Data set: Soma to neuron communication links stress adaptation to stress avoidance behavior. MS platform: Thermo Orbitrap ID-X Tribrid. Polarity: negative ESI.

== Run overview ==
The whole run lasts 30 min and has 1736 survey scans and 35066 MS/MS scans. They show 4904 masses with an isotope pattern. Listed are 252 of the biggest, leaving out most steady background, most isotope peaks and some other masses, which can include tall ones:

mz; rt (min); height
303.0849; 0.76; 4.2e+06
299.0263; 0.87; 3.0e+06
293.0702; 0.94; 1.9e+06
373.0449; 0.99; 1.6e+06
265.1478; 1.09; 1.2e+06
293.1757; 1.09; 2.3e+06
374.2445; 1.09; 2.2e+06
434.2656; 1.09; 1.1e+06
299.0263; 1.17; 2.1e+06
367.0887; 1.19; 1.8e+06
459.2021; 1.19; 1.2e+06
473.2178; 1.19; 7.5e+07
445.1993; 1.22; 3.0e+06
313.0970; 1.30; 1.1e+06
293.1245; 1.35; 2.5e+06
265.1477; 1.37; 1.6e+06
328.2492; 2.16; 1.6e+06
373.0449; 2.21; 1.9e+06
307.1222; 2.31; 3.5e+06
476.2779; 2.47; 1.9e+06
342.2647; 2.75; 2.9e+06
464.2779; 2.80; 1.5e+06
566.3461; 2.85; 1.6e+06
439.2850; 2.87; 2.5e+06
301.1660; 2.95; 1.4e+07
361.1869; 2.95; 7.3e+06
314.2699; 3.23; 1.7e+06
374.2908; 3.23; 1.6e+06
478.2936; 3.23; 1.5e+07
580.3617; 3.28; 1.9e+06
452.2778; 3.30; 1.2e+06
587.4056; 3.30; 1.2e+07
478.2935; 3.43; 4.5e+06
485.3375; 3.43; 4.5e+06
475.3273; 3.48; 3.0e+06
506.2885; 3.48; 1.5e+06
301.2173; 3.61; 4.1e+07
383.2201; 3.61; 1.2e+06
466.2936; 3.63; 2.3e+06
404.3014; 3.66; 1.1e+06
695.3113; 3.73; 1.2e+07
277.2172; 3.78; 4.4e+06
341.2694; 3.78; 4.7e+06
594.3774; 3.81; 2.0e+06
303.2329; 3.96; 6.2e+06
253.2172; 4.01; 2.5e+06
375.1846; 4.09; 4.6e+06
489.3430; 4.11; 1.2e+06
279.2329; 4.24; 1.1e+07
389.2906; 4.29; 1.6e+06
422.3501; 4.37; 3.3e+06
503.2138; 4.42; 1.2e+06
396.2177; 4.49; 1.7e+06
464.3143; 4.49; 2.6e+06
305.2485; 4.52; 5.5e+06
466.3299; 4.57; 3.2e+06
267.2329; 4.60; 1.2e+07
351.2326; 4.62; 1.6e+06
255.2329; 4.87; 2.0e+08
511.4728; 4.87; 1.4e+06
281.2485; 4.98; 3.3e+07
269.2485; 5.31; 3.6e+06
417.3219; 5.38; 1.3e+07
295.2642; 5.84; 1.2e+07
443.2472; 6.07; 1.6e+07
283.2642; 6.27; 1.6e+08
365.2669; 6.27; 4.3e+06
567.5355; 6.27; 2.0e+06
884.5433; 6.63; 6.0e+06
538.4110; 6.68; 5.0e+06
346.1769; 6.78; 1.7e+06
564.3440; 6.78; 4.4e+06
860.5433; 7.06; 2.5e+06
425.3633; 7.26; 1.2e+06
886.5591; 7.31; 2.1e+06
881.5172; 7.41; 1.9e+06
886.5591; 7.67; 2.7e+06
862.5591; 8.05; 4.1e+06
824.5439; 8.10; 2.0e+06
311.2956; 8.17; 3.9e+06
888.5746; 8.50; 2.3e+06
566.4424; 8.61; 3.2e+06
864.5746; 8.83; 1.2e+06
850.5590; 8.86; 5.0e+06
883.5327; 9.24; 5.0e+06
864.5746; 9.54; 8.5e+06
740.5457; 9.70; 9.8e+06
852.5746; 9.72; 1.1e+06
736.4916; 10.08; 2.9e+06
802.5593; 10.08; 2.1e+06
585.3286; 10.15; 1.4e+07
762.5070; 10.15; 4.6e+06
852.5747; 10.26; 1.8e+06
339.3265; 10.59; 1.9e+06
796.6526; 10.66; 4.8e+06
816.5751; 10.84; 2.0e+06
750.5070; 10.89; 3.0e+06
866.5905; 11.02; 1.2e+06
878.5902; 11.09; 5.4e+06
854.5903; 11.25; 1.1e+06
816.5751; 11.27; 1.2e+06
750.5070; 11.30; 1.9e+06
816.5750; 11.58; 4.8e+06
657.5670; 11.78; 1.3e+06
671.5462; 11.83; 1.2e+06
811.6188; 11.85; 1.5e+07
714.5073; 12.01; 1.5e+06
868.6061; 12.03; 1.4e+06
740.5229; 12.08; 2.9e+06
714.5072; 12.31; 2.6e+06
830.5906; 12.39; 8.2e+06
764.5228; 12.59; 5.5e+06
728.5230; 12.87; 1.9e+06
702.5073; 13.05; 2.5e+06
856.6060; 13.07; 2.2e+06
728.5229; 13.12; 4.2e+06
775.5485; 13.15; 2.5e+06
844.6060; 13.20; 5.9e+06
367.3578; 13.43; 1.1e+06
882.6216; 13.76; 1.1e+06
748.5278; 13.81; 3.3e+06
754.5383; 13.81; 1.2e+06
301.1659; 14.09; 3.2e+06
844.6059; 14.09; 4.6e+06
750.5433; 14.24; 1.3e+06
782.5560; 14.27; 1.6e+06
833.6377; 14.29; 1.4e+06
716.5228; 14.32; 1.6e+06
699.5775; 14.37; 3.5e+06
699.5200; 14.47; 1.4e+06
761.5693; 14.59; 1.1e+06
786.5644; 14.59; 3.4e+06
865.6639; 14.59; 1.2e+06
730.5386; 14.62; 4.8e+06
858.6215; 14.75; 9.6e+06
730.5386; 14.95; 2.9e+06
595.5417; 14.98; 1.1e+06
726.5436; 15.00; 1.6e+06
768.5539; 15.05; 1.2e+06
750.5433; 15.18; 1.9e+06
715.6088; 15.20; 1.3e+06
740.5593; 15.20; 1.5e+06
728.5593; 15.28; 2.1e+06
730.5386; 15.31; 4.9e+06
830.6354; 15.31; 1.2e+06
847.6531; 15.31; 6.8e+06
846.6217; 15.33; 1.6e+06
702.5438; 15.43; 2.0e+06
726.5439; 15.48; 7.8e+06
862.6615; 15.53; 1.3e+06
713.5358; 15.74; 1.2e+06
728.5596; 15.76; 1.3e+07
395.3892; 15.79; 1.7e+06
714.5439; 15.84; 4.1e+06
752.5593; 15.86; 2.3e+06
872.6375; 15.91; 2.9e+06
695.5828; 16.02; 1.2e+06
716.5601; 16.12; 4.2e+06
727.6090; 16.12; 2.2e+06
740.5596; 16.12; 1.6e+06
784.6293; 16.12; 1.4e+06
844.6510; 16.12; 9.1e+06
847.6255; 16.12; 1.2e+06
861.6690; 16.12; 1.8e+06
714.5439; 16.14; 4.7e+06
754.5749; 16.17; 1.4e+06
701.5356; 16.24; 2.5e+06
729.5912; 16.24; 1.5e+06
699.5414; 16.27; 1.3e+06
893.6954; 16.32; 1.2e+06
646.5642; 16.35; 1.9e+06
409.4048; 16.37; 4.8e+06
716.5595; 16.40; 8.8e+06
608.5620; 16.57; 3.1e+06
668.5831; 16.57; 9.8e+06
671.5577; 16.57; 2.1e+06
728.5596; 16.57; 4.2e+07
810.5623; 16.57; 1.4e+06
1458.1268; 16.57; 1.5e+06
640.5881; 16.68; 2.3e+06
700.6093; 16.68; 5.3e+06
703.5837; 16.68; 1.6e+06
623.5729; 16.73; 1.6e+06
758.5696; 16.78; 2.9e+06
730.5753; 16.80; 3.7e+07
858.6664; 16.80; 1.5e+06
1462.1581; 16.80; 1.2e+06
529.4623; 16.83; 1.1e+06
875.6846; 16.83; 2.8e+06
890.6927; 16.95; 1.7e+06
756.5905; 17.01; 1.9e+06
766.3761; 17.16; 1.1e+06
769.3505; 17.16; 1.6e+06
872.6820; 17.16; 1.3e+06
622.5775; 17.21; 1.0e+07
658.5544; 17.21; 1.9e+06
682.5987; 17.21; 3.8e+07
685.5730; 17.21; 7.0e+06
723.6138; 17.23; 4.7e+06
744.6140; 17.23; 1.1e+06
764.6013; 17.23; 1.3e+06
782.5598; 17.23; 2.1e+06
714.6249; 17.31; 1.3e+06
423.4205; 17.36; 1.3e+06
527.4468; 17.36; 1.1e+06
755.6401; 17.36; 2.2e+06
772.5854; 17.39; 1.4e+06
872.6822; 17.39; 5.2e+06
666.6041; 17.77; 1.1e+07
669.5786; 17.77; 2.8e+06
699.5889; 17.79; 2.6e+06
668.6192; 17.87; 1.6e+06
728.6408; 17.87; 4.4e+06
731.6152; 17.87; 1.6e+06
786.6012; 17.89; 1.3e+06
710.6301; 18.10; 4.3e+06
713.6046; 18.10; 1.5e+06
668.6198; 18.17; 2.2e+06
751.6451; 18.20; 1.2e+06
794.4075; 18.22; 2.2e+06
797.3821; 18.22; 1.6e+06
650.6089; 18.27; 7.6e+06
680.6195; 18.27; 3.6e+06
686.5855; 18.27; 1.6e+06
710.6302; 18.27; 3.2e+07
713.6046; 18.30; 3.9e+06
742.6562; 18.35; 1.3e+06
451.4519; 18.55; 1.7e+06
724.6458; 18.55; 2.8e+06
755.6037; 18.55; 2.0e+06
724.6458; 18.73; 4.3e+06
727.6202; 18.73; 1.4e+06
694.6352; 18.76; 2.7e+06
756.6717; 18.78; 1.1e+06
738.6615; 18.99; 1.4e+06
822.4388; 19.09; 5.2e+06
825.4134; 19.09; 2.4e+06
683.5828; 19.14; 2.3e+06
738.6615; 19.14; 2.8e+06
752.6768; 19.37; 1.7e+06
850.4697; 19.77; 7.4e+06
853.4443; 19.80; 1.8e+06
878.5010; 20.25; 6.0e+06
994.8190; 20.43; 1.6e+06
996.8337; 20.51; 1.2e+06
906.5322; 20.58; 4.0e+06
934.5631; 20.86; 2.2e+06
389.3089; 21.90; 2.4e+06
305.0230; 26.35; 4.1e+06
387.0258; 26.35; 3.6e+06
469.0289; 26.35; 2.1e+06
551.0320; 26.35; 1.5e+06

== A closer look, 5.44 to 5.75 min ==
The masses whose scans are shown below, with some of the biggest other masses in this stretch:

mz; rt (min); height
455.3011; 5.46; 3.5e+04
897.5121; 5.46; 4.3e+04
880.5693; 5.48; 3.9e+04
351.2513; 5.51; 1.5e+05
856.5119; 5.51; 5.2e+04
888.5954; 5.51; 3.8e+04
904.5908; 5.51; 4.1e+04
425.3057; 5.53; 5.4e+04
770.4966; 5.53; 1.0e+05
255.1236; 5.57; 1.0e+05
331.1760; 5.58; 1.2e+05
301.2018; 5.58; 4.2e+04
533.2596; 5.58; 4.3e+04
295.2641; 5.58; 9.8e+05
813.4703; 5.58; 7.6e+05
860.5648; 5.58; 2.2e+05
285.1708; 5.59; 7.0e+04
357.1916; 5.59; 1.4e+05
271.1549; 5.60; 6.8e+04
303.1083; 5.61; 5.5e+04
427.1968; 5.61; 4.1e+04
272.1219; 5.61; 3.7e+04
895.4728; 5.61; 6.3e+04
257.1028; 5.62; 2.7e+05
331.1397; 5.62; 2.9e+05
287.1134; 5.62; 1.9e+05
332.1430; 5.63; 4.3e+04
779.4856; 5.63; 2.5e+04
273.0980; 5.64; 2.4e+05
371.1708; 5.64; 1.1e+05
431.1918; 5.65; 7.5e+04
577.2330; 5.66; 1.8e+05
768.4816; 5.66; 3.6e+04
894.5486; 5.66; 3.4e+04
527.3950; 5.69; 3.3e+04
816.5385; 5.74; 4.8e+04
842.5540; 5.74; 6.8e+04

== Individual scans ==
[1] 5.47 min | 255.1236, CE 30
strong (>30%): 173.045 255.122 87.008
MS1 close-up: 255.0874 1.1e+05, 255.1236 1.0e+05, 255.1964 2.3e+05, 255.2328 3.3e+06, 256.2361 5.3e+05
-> Ion formula probably C13H19O5-. (p = 0.83) The spectrum may be mixed.
Fragment ions: 87.008 C3H3O3-; 173.045 C7H9O5- loss of C6H10; 255.122 C13H19O5- precursor

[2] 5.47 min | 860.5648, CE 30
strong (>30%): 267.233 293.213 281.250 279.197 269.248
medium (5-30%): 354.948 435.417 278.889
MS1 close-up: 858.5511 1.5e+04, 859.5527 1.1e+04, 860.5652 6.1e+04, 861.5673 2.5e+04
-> A weak lead: PC 36:3;O2, C44H82NO10P, [M+HCOO]-. This scan alone may not settle the call. (p = 0.53).
Fragment ions: 267.233 C17H31O2-; 269.248 C17H33O2-; 279.197 C17H27O3-; 293.213 C18H29O3-

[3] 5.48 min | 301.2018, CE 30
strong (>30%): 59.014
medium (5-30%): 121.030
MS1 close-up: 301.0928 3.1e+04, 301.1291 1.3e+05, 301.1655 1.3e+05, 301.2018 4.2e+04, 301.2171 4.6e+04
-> Ion formula probably C16H29O5-. (p = 0.78) The spectrum may be mixed.
Fragment ions: 59.014 C2H3O2-; 121.030 C7H5O2-

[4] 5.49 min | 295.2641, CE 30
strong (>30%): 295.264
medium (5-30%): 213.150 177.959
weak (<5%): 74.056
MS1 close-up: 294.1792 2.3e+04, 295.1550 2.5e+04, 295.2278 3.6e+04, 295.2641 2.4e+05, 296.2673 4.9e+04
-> Ion formula probably C19H35O2-.

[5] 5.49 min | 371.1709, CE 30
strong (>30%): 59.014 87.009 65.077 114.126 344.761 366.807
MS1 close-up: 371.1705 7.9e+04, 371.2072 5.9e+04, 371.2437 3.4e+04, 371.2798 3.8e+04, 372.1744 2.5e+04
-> Ion formula probably C18H27O8-. (p = 0.62) The spectrum may be mixed.
Fragment ions: 59.014 C2H3O2-; 87.009 C3H3O3-

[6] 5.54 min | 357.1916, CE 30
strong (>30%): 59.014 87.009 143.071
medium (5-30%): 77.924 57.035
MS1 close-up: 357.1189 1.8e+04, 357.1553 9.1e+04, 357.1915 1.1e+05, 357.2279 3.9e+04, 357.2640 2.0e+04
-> Ion formula C18H29O7-; adduct and structure open. (p = 0.94).
Fragment ions: 57.035 C3H5O-; 59.014 C2H3O2-; 87.009 C3H3O3-; 143.071 C7H11O3-

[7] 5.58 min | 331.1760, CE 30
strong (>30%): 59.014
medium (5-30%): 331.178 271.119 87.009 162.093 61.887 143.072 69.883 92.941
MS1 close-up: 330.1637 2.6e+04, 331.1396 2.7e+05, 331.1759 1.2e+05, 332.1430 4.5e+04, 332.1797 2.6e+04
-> Ion formula C16H27O7-; adduct and structure open. (p = 0.98).
Fragment ions: 59.014 C2H3O2-; 87.009 C3H3O3-; 143.072 C7H11O3-; 271.119 C13H19O6- loss of C3H8O; 331.178 C16H27O7- precursor

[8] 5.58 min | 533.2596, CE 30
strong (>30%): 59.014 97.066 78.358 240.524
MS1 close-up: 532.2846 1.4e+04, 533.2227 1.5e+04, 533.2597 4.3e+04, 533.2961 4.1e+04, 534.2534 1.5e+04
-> Ion formula probably C25H41O12-. Another ion of the same compound would help confirm this. (p = 0.81) The spectrum may be mixed.
Fragment ions: 59.014 C2H3O2-; 97.066 C6H9O-

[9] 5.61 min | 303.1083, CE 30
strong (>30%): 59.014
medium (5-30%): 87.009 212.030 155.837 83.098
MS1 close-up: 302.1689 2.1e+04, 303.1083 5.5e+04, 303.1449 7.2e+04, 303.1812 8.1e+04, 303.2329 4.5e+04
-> Ion formula C13H19O8-; adduct and structure open. (p = 0.94).
Fragment ions: 59.014 C2H3O2-; 87.009 C3H3O3-

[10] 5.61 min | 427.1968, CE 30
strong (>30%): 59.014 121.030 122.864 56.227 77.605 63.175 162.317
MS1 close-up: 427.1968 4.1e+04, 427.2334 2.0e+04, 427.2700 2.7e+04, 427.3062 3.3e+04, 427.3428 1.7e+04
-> Ion formula probably C21H31O9-. Much of the strong signal is not assigned to this ion. The spectrum may be mixed.

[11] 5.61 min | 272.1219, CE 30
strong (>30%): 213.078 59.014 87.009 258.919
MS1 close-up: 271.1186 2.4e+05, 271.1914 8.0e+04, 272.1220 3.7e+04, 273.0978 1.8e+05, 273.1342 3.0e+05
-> Ion formula C13H19O6-; adduct and structure open. The selected precursor is its M+1 isotope peak.

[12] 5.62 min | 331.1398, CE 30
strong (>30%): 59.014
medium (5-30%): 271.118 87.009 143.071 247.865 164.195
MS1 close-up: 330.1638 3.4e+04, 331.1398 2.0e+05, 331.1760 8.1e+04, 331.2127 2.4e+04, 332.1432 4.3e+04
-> Ion formula C15H23O8-; adduct and structure open. (p = 0.99).
Fragment ions: 59.014 C2H3O2-; 87.009 C3H3O3-; 143.071 C7H11O3-; 271.118 C13H19O6- loss of C2H4O2

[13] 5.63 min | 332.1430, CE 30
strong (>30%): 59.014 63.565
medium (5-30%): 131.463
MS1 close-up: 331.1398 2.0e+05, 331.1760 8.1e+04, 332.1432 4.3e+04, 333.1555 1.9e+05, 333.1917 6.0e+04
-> Ion formula C15H23O8-; adduct and structure open. The selected precursor is its M+1 isotope peak. (p = 0.97)

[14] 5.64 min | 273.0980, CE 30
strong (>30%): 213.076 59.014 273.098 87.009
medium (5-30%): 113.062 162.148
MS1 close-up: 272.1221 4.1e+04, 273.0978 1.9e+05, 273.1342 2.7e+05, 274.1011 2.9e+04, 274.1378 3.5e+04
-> Ion formula C12H17O7-; adduct and structure open. (p = 0.99).
Fragment ions: 59.014 C2H3O2-; 87.009 C3H3O3-; 113.062 C6H9O2-; 213.076 C10H13O5- loss of C2H4O2; 273.098 C12H17O7- precursor

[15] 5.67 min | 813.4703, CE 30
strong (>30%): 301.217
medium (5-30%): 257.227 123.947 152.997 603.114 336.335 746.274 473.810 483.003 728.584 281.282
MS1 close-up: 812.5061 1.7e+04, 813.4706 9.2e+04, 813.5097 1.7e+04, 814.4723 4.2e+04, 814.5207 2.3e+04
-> Lipid: PG 20:5_20:5 (C46H71O10P, [M-H]-). Double-bond positions are not determined.
Fragment ions: 152.997 C3H6O5P-; 257.227 C19H29-; 301.217 C20H29O2-

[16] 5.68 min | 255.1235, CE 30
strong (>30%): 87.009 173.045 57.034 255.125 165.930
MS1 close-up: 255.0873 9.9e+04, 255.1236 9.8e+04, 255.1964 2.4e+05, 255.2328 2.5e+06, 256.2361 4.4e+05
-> Ion formula C13H19O5-; adduct and structure open. (p = 0.91).
Fragment ions: 57.034 C3H5O-; 87.009 C3H3O3-; 173.045 C7H9O5- loss of C6H10; 255.125 C13H19O5- precursor

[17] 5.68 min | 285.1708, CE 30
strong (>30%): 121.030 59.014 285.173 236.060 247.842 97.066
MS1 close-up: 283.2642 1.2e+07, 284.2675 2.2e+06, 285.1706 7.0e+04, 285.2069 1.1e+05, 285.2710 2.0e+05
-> Ion formula probably C15H25O5-. This scan alone may not settle the call. (p = 0.83) The spectrum may be mixed.
Fragment ions: 59.014 C2H3O2-; 97.066 C6H9O-; 121.030 C7H5O2-; 285.173 C15H25O5- precursor

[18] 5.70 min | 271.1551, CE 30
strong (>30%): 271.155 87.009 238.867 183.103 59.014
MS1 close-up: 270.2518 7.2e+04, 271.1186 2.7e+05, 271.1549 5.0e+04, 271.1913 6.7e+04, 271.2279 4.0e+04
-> Ion formula probably C14H23O5-. (p = 0.84) The spectrum may be mixed.
Chance of each structure: dipentyl 2,3-dihydroxybutanedioate, CCCCCOC(=O)C(O)C(O)C(=O)OCCCCC as [M-H-H2O]- (0.08); 2-(5-ethylnon-2-enoyloxy)-2-hydroxypropanoic acid, CCCCC(CC)CC=CC(=O)OC(C)(O)C(=O)O as [M-H]- (0.03); none of these (0.89)
Fragment ions: 59.014 C2H3O2-; 87.009 C3H3O3-; 183.103 C10H15O3- loss of C4H8O2; 271.155 C14H23O5- precursor

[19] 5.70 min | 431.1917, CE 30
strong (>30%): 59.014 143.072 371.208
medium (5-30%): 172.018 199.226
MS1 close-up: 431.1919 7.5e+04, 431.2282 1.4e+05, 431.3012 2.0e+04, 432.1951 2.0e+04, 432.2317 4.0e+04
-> Ion formula probably C20H31O10-. (p = 0.87) The spectrum may be mixed.
Fragment ions: 59.014 C2H3O2-; 143.072 C7H11O3-

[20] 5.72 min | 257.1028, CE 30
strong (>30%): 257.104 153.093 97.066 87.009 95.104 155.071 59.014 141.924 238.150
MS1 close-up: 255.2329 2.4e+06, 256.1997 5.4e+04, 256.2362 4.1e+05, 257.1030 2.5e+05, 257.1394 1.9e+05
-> Ion formula probably C12H17O6-. (p = 0.65) The spectrum may be mixed.
Fragment ions: 59.014 C2H3O2-; 87.009 C3H3O3-; 97.066 C6H9O-; 153.093 C9H13O2-; 155.071 C8H11O3-; 257.104 C12H17O6- precursor

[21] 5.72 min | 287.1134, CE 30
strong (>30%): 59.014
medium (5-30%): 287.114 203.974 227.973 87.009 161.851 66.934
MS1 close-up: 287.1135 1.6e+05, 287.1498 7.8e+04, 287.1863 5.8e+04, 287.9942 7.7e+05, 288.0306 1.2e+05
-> Ion formula probably C13H19O7-. (p = 0.56) The spectrum may be mixed.
Fragment ions: 59.014 C2H3O2-; 87.009 C3H3O3-; 287.114 C13H19O7- precursor

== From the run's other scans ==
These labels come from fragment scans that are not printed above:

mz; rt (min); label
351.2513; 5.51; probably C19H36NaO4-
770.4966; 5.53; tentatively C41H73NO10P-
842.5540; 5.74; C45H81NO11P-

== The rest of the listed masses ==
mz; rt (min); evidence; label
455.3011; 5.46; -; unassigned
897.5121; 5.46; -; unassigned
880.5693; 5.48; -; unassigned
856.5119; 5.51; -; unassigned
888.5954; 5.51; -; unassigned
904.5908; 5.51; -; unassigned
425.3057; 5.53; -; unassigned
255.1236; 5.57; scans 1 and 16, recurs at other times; tentatively C13H19O5- (the spectrum may be mixed) (perhaps background, or a peak's tail)
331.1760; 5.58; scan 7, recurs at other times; C16H27O7- (perhaps background, or a peak's tail)
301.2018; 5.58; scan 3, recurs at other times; tentatively C16H29O5- (the spectrum may be mixed) (perhaps background, or a peak's tail)
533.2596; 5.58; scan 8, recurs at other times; tentatively C25H41O12- (the spectrum may be mixed) (perhaps background, or a peak's tail)
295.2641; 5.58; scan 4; tentatively C19H35O2-
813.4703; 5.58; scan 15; PG 20:5_20:5 or its isomer BMP, C46H71O10P [M-H]-
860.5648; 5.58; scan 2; tentatively PC 36:3;O2, C44H82NO10P [M+HCOO]-
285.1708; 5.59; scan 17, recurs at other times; tentatively C15H25O5- (the spectrum may be mixed) (perhaps background, or a peak's tail)
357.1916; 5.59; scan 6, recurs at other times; C18H29O7- (perhaps background, or a peak's tail)
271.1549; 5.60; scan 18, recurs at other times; tentatively C14H23O5- (the spectrum may be mixed) (perhaps background, or a peak's tail)
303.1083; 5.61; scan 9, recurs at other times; C13H19O8- (perhaps background, or a peak's tail)
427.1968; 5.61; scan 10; tentatively C21H31O9- (the spectrum may be mixed)
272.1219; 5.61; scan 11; perhaps an isotope peak of C13H19O6-
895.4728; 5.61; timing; probably [M-H+CH3COONa]- of the molecule that gives 813.4703 (PG 20:5_20:5 or its isomer BMP)
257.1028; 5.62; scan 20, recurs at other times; tentatively C12H17O6- (the spectrum may be mixed) (perhaps background, or a peak's tail)
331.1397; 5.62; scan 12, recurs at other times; C15H23O8- (perhaps background, or a peak's tail)
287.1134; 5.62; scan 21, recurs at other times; tentatively C13H19O7- (the spectrum may be mixed) (perhaps background, or a peak's tail)
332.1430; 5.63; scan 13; perhaps an isotope peak of C15H23O8-
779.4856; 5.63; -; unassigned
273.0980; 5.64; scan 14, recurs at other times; C12H17O7- (perhaps background, or a peak's tail)
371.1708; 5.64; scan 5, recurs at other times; tentatively C18H27O8- (the spectrum may be mixed) (perhaps background, or a peak's tail)
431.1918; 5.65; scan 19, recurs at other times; tentatively C20H31O10- (the spectrum may be mixed) (perhaps background, or a peak's tail)
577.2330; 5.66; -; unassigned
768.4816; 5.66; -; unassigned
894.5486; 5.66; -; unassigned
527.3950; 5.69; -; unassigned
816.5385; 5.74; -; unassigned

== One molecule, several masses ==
- At 5.58 min, 2 masses probably come from one molecule, PG 20:5_20:5 or its isomer BMP (C46H71O10P): 813.4703 [M-H]- and 895.4728 [M-H+CH3COONa]-.